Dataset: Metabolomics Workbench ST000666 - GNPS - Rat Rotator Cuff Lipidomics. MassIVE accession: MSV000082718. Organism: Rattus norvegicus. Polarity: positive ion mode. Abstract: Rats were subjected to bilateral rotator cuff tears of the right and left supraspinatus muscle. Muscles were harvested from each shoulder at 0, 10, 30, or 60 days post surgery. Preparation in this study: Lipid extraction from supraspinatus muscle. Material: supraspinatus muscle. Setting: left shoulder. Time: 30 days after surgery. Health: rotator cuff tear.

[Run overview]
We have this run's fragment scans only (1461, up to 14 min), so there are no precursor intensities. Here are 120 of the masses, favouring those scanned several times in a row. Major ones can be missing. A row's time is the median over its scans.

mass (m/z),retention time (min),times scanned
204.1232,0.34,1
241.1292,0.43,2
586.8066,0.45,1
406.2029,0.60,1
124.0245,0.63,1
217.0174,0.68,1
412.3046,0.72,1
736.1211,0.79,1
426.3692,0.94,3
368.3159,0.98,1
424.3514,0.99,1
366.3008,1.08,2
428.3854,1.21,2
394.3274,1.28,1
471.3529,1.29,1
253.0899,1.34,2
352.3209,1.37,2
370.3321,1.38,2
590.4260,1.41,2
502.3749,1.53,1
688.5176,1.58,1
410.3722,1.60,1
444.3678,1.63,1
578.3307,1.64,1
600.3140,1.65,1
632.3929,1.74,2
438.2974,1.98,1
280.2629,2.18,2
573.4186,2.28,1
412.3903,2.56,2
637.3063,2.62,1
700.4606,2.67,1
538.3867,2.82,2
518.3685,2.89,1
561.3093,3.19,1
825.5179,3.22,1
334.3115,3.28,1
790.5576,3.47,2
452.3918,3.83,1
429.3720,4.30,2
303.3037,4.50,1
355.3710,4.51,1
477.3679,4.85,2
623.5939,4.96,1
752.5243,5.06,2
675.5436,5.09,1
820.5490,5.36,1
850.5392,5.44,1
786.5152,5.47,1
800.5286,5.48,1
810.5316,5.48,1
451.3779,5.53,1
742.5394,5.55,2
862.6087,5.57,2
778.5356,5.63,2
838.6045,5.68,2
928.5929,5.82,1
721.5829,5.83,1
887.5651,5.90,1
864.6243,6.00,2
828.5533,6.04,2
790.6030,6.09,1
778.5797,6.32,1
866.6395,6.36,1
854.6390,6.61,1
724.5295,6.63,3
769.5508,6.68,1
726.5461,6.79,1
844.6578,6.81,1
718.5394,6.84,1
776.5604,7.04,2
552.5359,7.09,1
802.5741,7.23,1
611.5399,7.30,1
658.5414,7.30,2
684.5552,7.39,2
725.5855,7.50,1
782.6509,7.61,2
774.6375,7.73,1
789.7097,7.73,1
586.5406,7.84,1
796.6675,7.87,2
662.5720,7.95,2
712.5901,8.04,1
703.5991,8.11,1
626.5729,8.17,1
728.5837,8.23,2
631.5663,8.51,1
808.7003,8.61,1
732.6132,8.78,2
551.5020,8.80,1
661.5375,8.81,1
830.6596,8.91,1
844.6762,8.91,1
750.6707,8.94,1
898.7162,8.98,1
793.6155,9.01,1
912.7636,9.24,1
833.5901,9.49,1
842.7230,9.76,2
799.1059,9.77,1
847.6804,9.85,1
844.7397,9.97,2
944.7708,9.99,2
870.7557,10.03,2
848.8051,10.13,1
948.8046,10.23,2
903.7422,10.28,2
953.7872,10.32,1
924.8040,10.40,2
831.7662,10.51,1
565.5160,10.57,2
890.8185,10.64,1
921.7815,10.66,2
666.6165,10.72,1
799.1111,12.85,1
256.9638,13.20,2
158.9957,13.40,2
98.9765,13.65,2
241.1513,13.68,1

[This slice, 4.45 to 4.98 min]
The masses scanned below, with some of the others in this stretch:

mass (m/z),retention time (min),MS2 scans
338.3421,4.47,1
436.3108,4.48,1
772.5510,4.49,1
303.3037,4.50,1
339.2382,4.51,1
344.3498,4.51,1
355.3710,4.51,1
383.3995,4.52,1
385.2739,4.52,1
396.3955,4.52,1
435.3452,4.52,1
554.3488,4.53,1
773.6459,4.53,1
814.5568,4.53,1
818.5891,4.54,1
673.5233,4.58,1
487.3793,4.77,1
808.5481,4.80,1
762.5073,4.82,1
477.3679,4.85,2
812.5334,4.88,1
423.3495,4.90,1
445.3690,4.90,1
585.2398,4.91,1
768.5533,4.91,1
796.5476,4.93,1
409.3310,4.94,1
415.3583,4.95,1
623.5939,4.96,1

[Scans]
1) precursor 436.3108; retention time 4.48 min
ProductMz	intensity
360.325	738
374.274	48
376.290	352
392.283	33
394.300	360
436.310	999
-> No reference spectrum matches. Tentative formulas, best first: C22H46NO5S+, score 0.12. Mass differences fit C2H2O to 394.300, C2H4O2 to 376.290.

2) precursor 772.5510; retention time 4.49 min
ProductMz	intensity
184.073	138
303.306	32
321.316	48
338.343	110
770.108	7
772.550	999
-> A weak lead: PC 34:3;O, C42H78NO9P, [M+H]+. This scan alone may not settle the call. (p = 0.63)

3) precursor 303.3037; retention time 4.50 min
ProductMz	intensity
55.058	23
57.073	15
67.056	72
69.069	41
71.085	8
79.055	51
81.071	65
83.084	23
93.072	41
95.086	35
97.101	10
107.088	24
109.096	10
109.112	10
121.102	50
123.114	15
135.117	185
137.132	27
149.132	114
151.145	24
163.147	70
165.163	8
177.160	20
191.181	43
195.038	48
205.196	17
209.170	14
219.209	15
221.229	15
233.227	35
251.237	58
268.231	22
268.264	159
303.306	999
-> Tentative composition C22H39+. This scan alone may not settle the call.

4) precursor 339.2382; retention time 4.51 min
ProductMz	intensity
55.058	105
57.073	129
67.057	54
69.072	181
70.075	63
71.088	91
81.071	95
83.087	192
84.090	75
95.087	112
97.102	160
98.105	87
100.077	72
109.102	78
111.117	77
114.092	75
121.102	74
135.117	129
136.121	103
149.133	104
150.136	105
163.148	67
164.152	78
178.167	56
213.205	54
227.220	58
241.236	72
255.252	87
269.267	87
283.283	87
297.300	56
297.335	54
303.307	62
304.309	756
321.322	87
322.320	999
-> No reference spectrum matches. No formula scored well. By mass alone: 135.117 C10H15+, 121.102 C9H13+, 114.092 C6H12NO+, 111.117 C8H15+, 109.102 C8H13+.

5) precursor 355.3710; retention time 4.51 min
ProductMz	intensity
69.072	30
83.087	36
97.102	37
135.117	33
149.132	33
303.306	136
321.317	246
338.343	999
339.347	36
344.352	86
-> Tentative composition C22H47N2O+. (p = 0.81)

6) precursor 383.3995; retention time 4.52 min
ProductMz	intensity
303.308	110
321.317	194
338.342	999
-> Tentative composition C24H51N2O+. (p = 0.83)

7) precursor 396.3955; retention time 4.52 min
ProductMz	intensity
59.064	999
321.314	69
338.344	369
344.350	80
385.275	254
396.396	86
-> Tentative composition C24H50N3O+. Another ion of the same compound would help confirm this. Some main peaks are unassigned, so the spectrum may be mixed.

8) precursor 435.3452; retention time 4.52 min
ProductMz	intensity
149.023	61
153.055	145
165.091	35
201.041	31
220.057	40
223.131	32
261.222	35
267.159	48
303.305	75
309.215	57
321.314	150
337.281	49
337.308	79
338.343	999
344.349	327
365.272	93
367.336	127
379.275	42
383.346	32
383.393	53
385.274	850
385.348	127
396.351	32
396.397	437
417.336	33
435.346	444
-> Tentative composition C27H47O4+. This scan alone may not settle the call. Some main peaks are unassigned, so the spectrum may be mixed.

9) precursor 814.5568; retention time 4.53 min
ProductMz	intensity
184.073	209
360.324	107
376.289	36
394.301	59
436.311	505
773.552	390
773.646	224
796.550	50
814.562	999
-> Tentative composition C44H81NO10P+. This scan alone may not settle the call. (p = 0.70).
Candidates for C44H82NO11P [M+H-H2O]+, with the chance of each:
p-isopgf2-pc, CCCCCCCCCCCCCCCC(=O)OCC(COP(=O)([O-])OCC[N+](C)(C)C)OC(=O)CCCC=CCC1C(O)CC(O)C1C=CC(O)CCCCC, p=0.05
none of these, p=0.95

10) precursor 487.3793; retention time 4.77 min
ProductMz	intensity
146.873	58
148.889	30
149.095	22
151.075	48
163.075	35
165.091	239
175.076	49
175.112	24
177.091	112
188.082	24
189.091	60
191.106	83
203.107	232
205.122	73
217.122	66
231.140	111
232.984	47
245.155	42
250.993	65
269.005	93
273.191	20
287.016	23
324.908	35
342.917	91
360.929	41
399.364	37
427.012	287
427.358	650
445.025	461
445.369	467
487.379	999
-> Fragment formulas: 445.369 C29H49O3+, 427.358 C29H47O2+, 203.107 C13H15O2+, 191.106 C12H15O2+, 177.091 C11H13O2+, 165.091 C10H13O2+. Tentative composition C31H51O4+. (p = 0.88) Class: Prenol lipids.

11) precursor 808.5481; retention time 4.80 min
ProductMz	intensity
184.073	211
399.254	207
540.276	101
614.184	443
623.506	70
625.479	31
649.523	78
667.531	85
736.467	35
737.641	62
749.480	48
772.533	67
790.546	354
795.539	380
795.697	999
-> Tentative composition C43H80NNaO9P+. Another ion of the same compound would help confirm this.

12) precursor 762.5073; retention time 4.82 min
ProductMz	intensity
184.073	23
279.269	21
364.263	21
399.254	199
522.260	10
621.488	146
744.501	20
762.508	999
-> Fragments: 399.254 C25H35O4+, 279.269 C19H35O+, 184.073 C5H15NO4P+. Tentative composition C43H73NO8P+. (p = 0.85)

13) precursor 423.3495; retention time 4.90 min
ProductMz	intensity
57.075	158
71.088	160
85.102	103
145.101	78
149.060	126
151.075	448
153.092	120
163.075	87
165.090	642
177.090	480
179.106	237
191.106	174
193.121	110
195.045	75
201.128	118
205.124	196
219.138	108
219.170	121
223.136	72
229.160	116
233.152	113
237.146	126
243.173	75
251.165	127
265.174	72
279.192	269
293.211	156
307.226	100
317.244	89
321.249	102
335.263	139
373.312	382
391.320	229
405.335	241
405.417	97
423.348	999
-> Peaks explained: 405.335 C26H45O3+, 391.320 C25H43O3+, 373.312 C25H41O2+, 179.106 C11H15O2+, 165.090 C10H13O2+, 151.075 C9H11O2+. Tentative composition C26H47O4+. (p = 0.69)

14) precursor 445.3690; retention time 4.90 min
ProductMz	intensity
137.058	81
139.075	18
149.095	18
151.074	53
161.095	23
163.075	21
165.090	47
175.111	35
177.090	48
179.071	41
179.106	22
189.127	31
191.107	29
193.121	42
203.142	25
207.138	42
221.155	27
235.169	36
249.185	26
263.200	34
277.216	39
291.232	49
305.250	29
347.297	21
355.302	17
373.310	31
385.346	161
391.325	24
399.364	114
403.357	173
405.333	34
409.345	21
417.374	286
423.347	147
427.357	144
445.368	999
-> Fragments: 417.374 C28H49O2+, 403.357 C27H47O2+. The ion is C29H49O3+. (p = 0.97) Class: Prenol lipids.

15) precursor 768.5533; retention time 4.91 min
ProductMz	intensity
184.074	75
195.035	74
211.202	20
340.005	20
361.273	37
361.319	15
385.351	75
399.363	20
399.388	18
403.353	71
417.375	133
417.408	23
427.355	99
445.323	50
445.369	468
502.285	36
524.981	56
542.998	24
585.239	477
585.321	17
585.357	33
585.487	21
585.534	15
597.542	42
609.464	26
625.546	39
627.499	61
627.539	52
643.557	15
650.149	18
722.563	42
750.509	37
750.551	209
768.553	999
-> Tentative composition C43H79NO8P+. Another ion of the same compound would help confirm this. (p = 0.53)

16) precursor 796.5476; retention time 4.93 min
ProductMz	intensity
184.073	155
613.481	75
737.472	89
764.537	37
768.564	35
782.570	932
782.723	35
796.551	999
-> Tentative composition C42H80NNaO9P+. Another ion of the same compound would help confirm this.

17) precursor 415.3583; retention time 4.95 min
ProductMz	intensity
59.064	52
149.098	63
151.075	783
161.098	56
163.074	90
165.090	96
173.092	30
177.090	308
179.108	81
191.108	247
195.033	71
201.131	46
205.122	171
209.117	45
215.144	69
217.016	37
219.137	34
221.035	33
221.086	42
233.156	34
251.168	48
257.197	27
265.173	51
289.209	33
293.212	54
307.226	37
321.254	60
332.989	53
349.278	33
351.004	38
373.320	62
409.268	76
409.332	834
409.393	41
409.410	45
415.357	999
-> Tentative composition C28H47O2+. This scan alone may not settle the call. (p = 0.82).
Candidates for C28H46O2 [M+H]+, with the chance of each:
CC(C)=CCCC(C)CCCC(C)CCC1(C)CCc2c(C)c(O)c(C)c(C)c2O1, p=0.07
CC(=CCCC(C)CCCC1(C)CCc2cc(O)c(C)c(C)c2O1)CCCC(C)C, p=0.07
CC(C)=CCCC(C)CCCC(C)CCCC1(C)CCc2cc(O)c(C)c(C)c2O1, p=0.07
CC(=CCCC(C)CCCC1(C)CCc2c(C)c(O)cc(C)c2O1)CCCC(C)C, p=0.06
CC(C)=CCCC(C)CCCC(C)CCCC1(C)CCc2c(C)c(O)cc(C)c2O1, p=0.06
none of these, p=0.67

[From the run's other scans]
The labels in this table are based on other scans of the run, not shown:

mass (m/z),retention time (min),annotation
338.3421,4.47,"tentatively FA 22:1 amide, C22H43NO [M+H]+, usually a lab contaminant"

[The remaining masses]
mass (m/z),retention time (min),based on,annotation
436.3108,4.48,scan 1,unknown
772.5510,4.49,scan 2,"tentatively PC 34:3;O, C42H78NO9P [M+H]+"
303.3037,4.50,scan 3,tentatively C22H39+
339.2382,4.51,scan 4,unknown
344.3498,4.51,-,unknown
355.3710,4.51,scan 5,tentatively C22H47N2O+
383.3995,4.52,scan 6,tentatively C24H51N2O+
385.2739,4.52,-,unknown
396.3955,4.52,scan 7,tentatively C24H50N3O+ (the spectrum may be mixed)
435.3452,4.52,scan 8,tentatively C27H47O4+ (the spectrum may be mixed)
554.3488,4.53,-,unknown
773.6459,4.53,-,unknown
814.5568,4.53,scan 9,tentatively C44H81NO10P+
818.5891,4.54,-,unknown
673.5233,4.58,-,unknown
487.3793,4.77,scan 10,tentatively C31H51O4+
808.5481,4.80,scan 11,tentatively C43H80NNaO9P+
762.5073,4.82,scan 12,tentatively C43H73NO8P+
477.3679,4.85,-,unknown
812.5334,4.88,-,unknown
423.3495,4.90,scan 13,tentatively C26H47O4+
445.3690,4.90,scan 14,C29H49O3+
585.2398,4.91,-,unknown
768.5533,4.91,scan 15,tentatively C43H79NO8P+
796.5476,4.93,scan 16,tentatively C42H80NNaO9P+
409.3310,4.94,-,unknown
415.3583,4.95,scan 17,tentatively C28H47O2+
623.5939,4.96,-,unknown